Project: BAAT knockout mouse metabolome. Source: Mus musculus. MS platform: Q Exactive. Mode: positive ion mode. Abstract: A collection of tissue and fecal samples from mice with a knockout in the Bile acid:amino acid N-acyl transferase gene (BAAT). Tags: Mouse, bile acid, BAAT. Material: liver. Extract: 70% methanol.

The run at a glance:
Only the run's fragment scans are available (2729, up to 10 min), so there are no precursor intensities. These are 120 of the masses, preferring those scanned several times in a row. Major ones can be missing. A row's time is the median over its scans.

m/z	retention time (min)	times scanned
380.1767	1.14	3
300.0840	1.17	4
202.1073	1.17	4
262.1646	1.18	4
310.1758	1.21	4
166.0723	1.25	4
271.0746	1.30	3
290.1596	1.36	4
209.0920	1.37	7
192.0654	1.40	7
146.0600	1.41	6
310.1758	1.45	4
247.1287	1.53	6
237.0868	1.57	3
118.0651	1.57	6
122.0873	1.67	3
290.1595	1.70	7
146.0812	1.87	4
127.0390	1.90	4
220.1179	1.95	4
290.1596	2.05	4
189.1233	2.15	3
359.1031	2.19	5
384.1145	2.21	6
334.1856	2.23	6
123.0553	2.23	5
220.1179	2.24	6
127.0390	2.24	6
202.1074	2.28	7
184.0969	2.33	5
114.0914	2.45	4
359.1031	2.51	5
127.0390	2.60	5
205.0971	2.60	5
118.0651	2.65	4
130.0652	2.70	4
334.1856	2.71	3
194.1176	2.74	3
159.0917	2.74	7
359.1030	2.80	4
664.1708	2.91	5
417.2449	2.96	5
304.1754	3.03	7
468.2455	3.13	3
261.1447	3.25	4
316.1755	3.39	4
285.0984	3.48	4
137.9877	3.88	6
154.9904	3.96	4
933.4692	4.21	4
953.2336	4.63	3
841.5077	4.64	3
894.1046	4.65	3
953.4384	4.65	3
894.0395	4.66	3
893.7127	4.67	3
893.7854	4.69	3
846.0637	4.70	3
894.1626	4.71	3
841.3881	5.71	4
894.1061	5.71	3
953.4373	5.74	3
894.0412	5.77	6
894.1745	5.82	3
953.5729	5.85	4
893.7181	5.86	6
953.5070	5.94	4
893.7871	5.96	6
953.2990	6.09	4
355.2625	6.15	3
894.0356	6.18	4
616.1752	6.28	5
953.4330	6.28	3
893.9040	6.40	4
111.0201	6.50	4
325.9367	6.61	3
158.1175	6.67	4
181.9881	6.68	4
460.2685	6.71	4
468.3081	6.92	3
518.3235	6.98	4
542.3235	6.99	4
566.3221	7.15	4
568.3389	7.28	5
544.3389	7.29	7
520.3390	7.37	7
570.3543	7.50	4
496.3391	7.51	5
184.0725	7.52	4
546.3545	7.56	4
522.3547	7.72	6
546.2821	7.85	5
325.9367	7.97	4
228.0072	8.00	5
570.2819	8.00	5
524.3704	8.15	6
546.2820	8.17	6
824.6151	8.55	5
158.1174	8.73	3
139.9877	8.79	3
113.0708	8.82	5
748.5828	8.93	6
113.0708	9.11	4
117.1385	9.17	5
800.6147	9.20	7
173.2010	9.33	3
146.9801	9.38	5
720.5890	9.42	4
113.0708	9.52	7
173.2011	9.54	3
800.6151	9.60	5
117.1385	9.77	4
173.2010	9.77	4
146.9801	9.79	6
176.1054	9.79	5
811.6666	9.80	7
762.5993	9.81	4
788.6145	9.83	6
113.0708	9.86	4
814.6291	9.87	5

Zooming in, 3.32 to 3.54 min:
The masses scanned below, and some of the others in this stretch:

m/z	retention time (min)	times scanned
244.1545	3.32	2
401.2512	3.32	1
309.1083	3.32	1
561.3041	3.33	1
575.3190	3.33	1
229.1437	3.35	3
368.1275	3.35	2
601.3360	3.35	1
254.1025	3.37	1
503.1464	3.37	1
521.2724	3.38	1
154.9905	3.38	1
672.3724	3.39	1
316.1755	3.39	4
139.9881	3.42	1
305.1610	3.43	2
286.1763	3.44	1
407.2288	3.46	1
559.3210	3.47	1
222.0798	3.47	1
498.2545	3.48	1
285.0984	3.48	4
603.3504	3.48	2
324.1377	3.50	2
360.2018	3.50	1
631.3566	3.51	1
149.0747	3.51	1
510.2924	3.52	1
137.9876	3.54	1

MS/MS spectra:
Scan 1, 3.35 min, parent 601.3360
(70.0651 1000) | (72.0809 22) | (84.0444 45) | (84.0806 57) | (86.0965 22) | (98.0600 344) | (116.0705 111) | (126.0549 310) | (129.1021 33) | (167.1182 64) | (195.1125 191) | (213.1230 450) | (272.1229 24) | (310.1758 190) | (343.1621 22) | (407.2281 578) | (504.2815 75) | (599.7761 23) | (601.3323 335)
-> Likely O=C(O)C1CCCN1C(=O)C1CCCN1C(=O)C1CCCN1C(=O)C1CCCN1C(=O)C1CCCN1C(=O)C1CCCN1 or a close isomer (C30H44N6O7, [M+H]+).
Peak assignments:
  601.3323 C30H45N6O7+ (precursor)
  504.2815 C25H38N5O6+ loss of C5H7NO
  407.2281 C20H31N4O5+
  310.1758 C15H24N3O4+
  213.1230 C10H17N2O3+
  195.1125 C10H15N2O2+
  167.1182 C9H15N2O+
  126.0549 C6H8NO2+
  116.0705 C5H10NO2+
  98.0600 C5H8NO+
  84.0806 C5H10N+
  84.0444 C4H6NO+
  70.0651 C4H8N+

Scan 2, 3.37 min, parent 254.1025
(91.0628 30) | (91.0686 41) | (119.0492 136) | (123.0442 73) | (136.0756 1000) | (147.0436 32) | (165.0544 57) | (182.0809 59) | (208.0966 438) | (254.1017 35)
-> [M+H]+ of C12H15NO5; best candidate, uncertain: N-Lactoyl-tyrosine (N-Lac-Tyr), CC(O)C(=O)NC(Cc1ccc(O)cc1)C(=O)O. Class: Carboxylic acids and derivatives.
Peak assignments:
  254.1017 C12H16NO5+ (precursor)
  208.0966 C11H14NO3+ loss of CH2O2
  182.0809 C9H12NO3+ loss of C3H4O2
  165.0544 C9H9O3+ loss of C3H7NO2
  136.0756 C8H10NO+
  123.0442 C7H7O2+
  119.0492 C8H7O+
Structure candidates for C12H15NO5 [M+H]+, most likely first:
  N-Lactoyl-tyrosine (N-Lac-Tyr), CC(O)C(=O)NC(Cc1ccc(O)cc1)C(=O)O: 0.64
  other: 0.36

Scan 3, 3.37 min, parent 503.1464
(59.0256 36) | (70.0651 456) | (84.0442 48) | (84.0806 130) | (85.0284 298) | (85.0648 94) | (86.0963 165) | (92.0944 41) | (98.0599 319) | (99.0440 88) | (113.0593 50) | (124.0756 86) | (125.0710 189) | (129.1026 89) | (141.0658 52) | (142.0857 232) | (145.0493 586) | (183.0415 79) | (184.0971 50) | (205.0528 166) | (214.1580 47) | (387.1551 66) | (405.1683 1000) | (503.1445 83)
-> By mass alone: 145.0493 C6H9O4+, 141.0658 C6H9N2O2+, 125.0710 C6H9N2O+, 124.0756 C7H10NO+, 99.0440 C5H7O2+, 98.0599 C5H8NO+, 86.0963 C5H12N+, 85.0648 C5H9O+, 85.0284 C4H5O2+, 84.0806 C5H10N+, 70.0651 C4H8N+. Formula: undetermined. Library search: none.

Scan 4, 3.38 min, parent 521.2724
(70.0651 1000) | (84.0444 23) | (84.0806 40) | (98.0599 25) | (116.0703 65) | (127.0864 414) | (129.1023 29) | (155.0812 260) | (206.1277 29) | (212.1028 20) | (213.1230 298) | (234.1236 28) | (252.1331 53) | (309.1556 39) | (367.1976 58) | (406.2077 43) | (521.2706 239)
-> Likely NCC(=O)N1CCCC1C(=O)N1CCCC1C(=O)NCC(=O)N1CCCC1C(=O)N1CCCC1C(=O)O or a close isomer (C24H36N6O7, [M+H]+). Class: Polypeptides.
Peak assignments:
  521.2706 C24H37N6O7+ (precursor)
  406.2077 C19H28N5O5+
  367.1976 C17H27N4O5+
  252.1331 C12H18N3O3+
  213.1230 C10H17N2O3+
  155.0812 C7H11N2O2+
  127.0864 C6H11N2O+
  116.0703 C5H10NO2+
  70.0651 C4H8N+

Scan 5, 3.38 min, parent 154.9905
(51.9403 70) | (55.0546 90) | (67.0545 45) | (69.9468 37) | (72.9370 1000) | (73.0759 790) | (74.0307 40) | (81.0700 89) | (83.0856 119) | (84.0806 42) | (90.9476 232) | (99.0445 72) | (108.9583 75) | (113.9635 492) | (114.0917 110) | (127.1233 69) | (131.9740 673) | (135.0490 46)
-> Likely inorganic or metal-containing ion.

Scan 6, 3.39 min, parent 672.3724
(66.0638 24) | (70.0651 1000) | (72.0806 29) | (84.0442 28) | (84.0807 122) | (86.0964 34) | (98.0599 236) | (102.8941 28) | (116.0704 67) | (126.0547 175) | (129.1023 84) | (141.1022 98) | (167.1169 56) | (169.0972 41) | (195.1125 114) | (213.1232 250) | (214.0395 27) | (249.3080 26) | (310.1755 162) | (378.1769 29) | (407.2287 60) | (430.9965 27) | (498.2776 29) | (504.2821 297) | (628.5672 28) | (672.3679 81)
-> Best ion formula, uncertain: C33H50N7O8+.
Peak assignments:
  672.3679 C33H50N7O8+ (precursor)
  504.2821 C25H38N5O6+
  407.2287 C20H31N4O5+
  310.1755 C15H24N3O4+
  213.1232 C10H17N2O3+
  195.1125 C10H15N2O2+
  169.0972 C8H13N2O2+
  167.1169 C9H15N2O+
  141.1022 C7H13N2O+
  126.0547 C6H8NO2+
  116.0704 C5H10NO2+
  98.0599 C5H8NO+
  84.0807 C5H10N+
  70.0651 C4H8N+
Structure candidates for C33H49N7O8 [M+H]+, most likely first:
  CC(NC(=O)C1CCCN1)C(=O)N1CCCC1C(=O)N1CCCC1C(=O)N1CCCC1C(=O)N1CCCC1C(=O)N1CCCC1C(=O)O: 0.27
  CC(N)C(=O)N1CCCC1C(=O)N1CCCC1C(=O)N1CCCC1C(=O)N1CCCC1C(=O)N1CCCC1C(=O)N1CCCC1C(=O)O: 0.12
  other: 0.61

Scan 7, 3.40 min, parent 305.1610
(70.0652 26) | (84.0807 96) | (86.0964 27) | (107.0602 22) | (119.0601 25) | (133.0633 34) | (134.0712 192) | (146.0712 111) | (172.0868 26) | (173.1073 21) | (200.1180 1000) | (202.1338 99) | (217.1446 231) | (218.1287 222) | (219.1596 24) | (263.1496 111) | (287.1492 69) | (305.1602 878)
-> Best ion formula, uncertain: C15H21N4O3+. This ion alone may not settle the call.
Peak assignments:
  305.1602 C15H21N4O3+ (precursor)
  287.1492 C15H19N4O2+ loss of H2O
  263.1496 C13H19N4O2+ loss of C2H2O
  218.1287 C12H16N3O+ loss of C3H5NO2
  217.1446 C12H17N4+ loss of C3H4O3
  202.1338 C12H16N3+
  200.1180 C12H14N3+
  146.0712 C8H8N3+
  134.0712 C7H8N3+
  84.0807 C5H10N+

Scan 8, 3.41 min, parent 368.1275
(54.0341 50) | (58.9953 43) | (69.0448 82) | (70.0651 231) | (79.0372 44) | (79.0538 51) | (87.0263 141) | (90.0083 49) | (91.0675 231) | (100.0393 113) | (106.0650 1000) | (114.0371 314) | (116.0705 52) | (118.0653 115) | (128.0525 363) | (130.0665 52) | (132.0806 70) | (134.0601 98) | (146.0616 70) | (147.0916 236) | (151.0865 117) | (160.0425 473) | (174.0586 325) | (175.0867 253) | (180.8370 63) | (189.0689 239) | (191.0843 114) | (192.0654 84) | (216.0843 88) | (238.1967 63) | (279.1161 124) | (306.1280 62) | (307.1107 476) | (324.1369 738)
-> Tentatively CC1(C)SC(C(NC(=O)C(N)c2ccccc2)C(=O)O)NC1C(=O)O or a related isomer (C16H21N3O5S, [M+H]+).
Peak assignments:
  324.1369 C15H22N3O3S+ loss of CO2
  307.1107 C15H19N2O3S+ loss of CH3NO2
  306.1280 C15H20N3O2S+ loss of CH2O3
  279.1161 C14H19N2O2S+ loss of C2H3NO3
  216.0843 C13H14NS+
  192.0654 C10H10NO3+
  191.0843 C7H15N2O2S+
  175.0867 C10H11N2O+
  174.0586 C7H12NO2S+
  160.0425 C6H10NO2S+
  151.0865 C8H11N2O+
  147.0916 C9H11N2+
  134.0601 C8H8NO+
  132.0806 C9H10N+
  128.0525 C6H10NS+
  118.0653 C8H8N+
  116.0705 C5H10NO2+
  114.0371 C5H8NS+
  106.0650 C7H8N+
  100.0393 C4H6NO2+
  90.0083 C4N3+
  87.0263 C4H7S+
  79.0538 C6H7+
  70.0651 C4H8N+
  69.0448 C3H5N2+
  58.9953 C2H3S+
  54.0341 C3H4N+

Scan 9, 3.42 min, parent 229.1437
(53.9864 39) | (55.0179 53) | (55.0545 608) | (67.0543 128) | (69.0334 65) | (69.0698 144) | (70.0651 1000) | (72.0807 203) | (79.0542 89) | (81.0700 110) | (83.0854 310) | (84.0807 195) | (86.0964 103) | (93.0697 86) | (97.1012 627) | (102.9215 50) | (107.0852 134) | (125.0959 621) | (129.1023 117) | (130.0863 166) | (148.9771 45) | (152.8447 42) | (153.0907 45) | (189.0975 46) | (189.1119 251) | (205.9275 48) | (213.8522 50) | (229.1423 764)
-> Losses from the precursor: C5H8O4 to 97.1012, C6H10O4 to 83.0854. By mass alone: 125.0959 C8H13O+, 107.0852 C8H11+, 97.1012 C7H13+, 93.0697 C7H9+, 86.0964 C5H12N+, 84.0807 C5H10N+, 83.0854 C6H11+, 81.0700 C6H9+, 79.0542 C6H7+, 72.0807 C4H10N+, 70.0651 C4H8N+, 69.0698 C5H9+, 69.0334 C4H5O+, 67.0543 C5H7+, 55.0545 C4H7+, 55.0179 C3H3O+. Formula: undetermined. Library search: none.

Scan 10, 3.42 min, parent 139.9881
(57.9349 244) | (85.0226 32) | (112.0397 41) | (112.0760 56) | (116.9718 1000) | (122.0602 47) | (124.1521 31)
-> Likely inorganic or metal-containing ion. This scan alone may not settle the call.

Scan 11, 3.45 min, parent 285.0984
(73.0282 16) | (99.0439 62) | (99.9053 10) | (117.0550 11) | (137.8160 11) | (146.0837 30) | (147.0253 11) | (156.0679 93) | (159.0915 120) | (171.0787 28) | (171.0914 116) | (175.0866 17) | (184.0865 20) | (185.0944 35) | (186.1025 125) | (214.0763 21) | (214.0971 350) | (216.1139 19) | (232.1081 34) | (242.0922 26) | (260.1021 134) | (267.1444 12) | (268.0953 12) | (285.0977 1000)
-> By mass alone: 171.0914 C11H11N2+, 159.0915 C10H11N2+, 99.0439 C5H7O2+. Formula: undetermined. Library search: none.

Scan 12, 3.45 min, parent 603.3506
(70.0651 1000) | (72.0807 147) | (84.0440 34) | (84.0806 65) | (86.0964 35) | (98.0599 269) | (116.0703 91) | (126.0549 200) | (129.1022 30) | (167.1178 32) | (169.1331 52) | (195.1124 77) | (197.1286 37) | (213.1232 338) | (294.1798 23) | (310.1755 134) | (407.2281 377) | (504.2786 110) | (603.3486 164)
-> Likely CC(C)C(N)C(=O)N1CCCC1C(=O)N1CCCC1C(=O)N1CCCC1C(=O)N1CCCC1C(=O)N1CCCC1C(=O)O or a close isomer (C30H46N6O7, [M+H]+).
Peak assignments:
  603.3486 C30H47N6O7+ (precursor)
  407.2281 C20H31N4O5+
  310.1755 C15H24N3O4+
  213.1232 C10H17N2O3+
  195.1124 C10H15N2O2+
  169.1331 C9H17N2O+
  126.0549 C6H8NO2+
  116.0703 C5H10NO2+
  98.0599 C5H8NO+
  84.0806 C5H10N+
  72.0807 C4H10N+
  70.0651 C4H8N+

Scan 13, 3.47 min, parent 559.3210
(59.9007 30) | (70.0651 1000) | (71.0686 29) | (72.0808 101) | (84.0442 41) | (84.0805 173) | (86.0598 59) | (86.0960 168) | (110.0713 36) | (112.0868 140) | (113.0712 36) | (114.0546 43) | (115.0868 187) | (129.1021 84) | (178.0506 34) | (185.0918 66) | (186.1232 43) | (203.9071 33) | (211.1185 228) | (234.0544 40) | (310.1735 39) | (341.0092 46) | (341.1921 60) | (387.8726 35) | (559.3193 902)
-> By mass alone: 115.0868 C5H11N2O+, 112.0868 C5H10N3+, 86.0960 C5H12N+, 86.0598 C4H8NO+, 84.0805 C5H10N+, 72.0808 C4H10N+, 70.0651 C4H8N+. Formula: undetermined. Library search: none.

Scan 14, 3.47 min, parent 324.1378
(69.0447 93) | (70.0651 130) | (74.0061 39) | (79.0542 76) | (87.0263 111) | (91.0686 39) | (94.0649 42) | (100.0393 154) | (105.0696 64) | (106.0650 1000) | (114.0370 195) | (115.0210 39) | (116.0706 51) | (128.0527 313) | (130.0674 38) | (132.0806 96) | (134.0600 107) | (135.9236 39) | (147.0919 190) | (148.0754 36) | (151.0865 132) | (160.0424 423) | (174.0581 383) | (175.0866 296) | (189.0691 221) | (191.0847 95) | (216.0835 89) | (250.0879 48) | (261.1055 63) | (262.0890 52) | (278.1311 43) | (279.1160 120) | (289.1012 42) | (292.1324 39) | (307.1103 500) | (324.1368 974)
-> Ion formula C15H22N3O3S+; adduct and structure open.
Peak assignments:
  324.1368 C15H22N3O3S+ (precursor)
  307.1103 C15H19N2O3S+ loss of NH3
  289.1012 C15H17N2O2S+ loss of H2O + NH3
  279.1160 C14H19N2O2S+ loss of CH3NO
  278.1311 C14H20N3OS+ loss of CH2O2
  262.0890 C14H16NO2S+ loss of CH6N2O
  261.1055 C14H17N2OS+ loss of CH5NO2
  216.0835 C13H14NS+
  191.0847 C7H15N2O2S+
  189.0691 C7H13N2O2S+
  175.0866 C10H11N2O+
  174.0581 C7H12NO2S+
  160.0424 C6H10NO2S+
  151.0865 C8H11N2O+
  147.0919 C9H11N2+
  134.0600 C8H8NO+
  132.0806 C9H10N+
  128.0527 C6H10NS+
  116.0706 C5H10NO2+
  114.0370 C5H8NS+
  106.0650 C7H8N+
  105.0696 C8H9+
  100.0393 C4H6NO2+
  94.0649 C6H8N+
  87.0263 C4H7S+
  79.0542 C6H7+
  70.0651 C4H8N+
  69.0447 C3H5N2+

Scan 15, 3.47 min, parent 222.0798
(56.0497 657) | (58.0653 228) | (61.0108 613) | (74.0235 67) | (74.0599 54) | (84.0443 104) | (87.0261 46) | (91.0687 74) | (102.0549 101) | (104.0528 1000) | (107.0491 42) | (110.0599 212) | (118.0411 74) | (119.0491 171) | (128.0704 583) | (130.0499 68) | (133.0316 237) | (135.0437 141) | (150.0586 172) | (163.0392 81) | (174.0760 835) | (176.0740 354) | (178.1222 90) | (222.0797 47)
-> Likely N-lactoyl-Methionine, CSCCC(NC(=O)C(C)O)C(=O)O (C8H15NO4S, [M+H]+).
Peak assignments:
  222.0797 C8H16NO4S+ (precursor)
  176.0740 C7H14NO2S+ loss of CH2O2
  174.0760 C7H12NO4+ loss of CH4S
  150.0586 C5H12NO2S+ (piece *NC(CCSC)C(=O)O)
  135.0437 C8H7O2+
  133.0316 C5H9O2S+ (piece *C(CCSC)C(=O)O)
  130.0499 C5H8NO3+ loss of C3H8OS
  128.0704 C6H10NO2+ loss of C2H6O2S
  119.0491 C8H7O+
  110.0599 C6H8NO+
  107.0491 C7H7O+
  104.0528 C4H10NS+
  102.0549 C4H8NO2+
  87.0261 C4H7S+
  84.0443 C4H6NO+
  74.0599 C3H8NO+
  74.0235 C2H4NO2+
  61.0108 C2H5S+
  58.0653 C3H8N+
  56.0497 C3H6N+
Structure candidates for C8H15NO4S [M+H]+, most likely first:
  N-lactoyl-Methionine, CSCCC(NC(=O)C(C)O)C(=O)O: 0.76
  other: 0.24

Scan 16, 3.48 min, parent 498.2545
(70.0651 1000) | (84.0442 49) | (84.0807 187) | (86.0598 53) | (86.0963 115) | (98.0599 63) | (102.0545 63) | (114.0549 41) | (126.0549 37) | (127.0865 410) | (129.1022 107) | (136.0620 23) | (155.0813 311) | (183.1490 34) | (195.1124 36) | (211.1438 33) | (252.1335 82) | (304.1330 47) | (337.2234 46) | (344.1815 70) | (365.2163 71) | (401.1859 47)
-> Likely formula C22H35N5O8 ([M+H]+, ion C22H36N5O8+). Class: Polypeptides.
Peak assignments:
  365.2163 C17H33O8+
  344.1815 C15H26N3O6+
  337.2234 C17H29N4O3+
  304.1330 C20H18NO2+
  252.1335 C12H18N3O3+
  155.0813 C7H11N2O2+
  127.0865 C6H11N2O+
  114.0549 C5H8NO2+
  102.0545 C4H8NO2+
  98.0599 C5H8NO+
  86.0963 C5H12N+
  86.0598 C4H8NO+
  84.0807 C5H10N+
  84.0442 C4H6NO+
  70.0651 C4H8N+
Structure candidates for C22H35N5O8 [M+H]+, most likely first:
  CCC(C)C(NC(=O)C1CCCN1C(=O)C1CCCN1C(=O)CN)C(=O)NC(CC(=O)O)C(=O)O (in silico): 0.21
  other: 0.79

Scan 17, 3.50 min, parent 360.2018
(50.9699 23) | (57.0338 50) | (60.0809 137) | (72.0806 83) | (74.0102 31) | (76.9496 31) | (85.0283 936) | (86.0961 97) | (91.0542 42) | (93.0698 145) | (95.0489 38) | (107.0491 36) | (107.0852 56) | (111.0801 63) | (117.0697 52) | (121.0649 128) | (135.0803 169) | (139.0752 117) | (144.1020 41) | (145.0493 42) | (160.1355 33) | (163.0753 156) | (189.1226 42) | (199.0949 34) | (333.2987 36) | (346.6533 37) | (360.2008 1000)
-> Tentatively the lipid CAR 10:2;O3 (C17H29NO7, [M+H]+).
Peak assignments:
  360.2008 C17H30NO7+ (precursor)
  163.0753 C10H11O2+
  145.0493 C6H9O4+
  144.1020 C7H14NO2+
  139.0752 C8H11O2+
  135.0803 C9H11O+
  121.0649 C8H9O+
  117.0697 C9H9+
  111.0801 C7H11O+
  107.0852 C8H11+
  95.0489 C6H7O+
  93.0698 C7H9+
  91.0542 C7H7+
  86.0961 C5H12N+
  85.0283 C4H5O2+
  72.0806 C4H10N+
  60.0809 C3H10N+
  57.0338 C3H5O+

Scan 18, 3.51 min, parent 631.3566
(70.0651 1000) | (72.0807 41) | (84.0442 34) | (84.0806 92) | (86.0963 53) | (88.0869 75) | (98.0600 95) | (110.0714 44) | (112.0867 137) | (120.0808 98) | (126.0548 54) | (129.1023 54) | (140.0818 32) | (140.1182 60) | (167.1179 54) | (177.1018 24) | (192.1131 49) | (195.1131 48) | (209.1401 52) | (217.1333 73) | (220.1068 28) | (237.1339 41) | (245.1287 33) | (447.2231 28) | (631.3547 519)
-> Best ion formula, uncertain: C30H47N8O7+.
Peak assignments:
  631.3547 C30H47N8O7+ (precursor)
  217.1333 C13H17N2O+
  209.1401 C10H17N4O+
  195.1131 C10H15N2O2+
  192.1131 C10H14N3O+
  167.1179 C9H15N2O+
  140.1182 C7H14N3+
  126.0548 C6H8NO2+
  112.0867 C5H10N3+
  110.0714 C5H8N3+
  98.0600 C5H8NO+
  88.0869 C3H10N3+
  86.0963 C5H12N+
  84.0806 C5H10N+
  72.0807 C4H10N+
  70.0651 C4H8N+

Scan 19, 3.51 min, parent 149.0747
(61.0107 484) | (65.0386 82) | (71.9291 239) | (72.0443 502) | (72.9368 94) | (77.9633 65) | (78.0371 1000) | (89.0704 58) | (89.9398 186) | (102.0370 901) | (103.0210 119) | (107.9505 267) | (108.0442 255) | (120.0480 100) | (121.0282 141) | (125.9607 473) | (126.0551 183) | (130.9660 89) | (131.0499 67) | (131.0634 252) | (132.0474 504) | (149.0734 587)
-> Likely 3-amino-N-(2-sulfanylethyl)propanamide, NCCC(=O)NCCS (C5H12N2OS, [M+H]+).
Peak assignments:
  149.0734 C5H13N2OS+ (precursor)
  132.0474 C5H10NOS+ loss of NH3
  131.0634 C5H11N2S+ loss of H2O
  120.0480 C4H10NOS+ loss of CH3N
  103.0210 C4H7OS+ loss of CH6N2
  102.0370 C4H8NS+ loss of CH5NO
  89.0704 C3H9N2O+ loss of C2H4S
  78.0371 C2H8NS+ loss of C3H5NO
  72.0443 C3H6NO+ loss of C2H7NS
  65.0386 C5H5+
  61.0107 C2H5S+ loss of C3H8N2O
Structure candidates for C5H12N2OS [M+H]+, most likely first:
  3-amino-N-(2-sulfanylethyl)propanamide, NCCC(=O)NCCS: 0.77
  other: 0.23

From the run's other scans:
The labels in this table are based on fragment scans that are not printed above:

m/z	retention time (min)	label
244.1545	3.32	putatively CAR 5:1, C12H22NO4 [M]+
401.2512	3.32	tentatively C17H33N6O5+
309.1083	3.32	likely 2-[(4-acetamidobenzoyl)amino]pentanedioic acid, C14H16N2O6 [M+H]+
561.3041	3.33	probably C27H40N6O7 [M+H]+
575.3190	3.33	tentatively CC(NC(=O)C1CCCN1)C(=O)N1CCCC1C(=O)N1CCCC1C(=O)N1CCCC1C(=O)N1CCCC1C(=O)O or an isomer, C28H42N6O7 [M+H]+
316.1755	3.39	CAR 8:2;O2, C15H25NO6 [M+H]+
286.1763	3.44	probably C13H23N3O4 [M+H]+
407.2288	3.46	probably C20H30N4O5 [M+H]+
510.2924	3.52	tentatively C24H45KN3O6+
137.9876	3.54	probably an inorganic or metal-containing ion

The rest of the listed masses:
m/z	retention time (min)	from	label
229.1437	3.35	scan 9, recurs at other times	not assigned (perhaps background, or a peak's tail)
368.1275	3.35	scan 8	tentatively CC1(C)SC(C(NC(=O)C(N)c2ccccc2)C(=O)O)NC1C(=O)O or an isomer, C16H21N3O5S [M+H]+
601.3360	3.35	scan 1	likely O=C(O)C1CCCN1C(=O)C1CCCN1C(=O)C1CCCN1C(=O)C1CCCN1C(=O)C1CCCN1C(=O)C1CCCN1 or an isomer, C30H44N6O7 [M+H]+, usually a lab contaminant
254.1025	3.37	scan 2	tentatively N-Lactoyl-tyrosine (N-Lac-Tyr), C12H15NO5 [M+H]+
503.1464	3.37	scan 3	not assigned
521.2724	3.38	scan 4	likely NCC(=O)N1CCCC1C(=O)N1CCCC1C(=O)NCC(=O)N1CCCC1C(=O)N1CCCC1C(=O)O or an isomer, C24H36N6O7 [M+H]+
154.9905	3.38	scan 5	probably an inorganic or metal-containing ion
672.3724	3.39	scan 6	tentatively C33H50N7O8+
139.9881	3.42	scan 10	probably an inorganic or metal-containing ion
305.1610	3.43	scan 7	tentatively C15H21N4O3+
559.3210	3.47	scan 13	not assigned
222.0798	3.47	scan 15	likely N-lactoyl-Methionine, C8H15NO4S [M+H]+
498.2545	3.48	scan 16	probably C22H35N5O8 [M+H]+
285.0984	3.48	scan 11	not assigned
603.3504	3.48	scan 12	likely CC(C)C(N)C(=O)N1CCCC1C(=O)N1CCCC1C(=O)N1CCCC1C(=O)N1CCCC1C(=O)N1CCCC1C(=O)O or an isomer, C30H46N6O7 [M+H]+
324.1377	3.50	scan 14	C15H22N3O3S+
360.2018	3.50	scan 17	tentatively CAR 10:2;O3, C17H29NO7 [M+H]+
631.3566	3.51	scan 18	tentatively C30H47N8O7+
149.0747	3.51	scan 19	likely 3-amino-N-(2-sulfanylethyl)propanamide, C5H12N2OS [M+H]+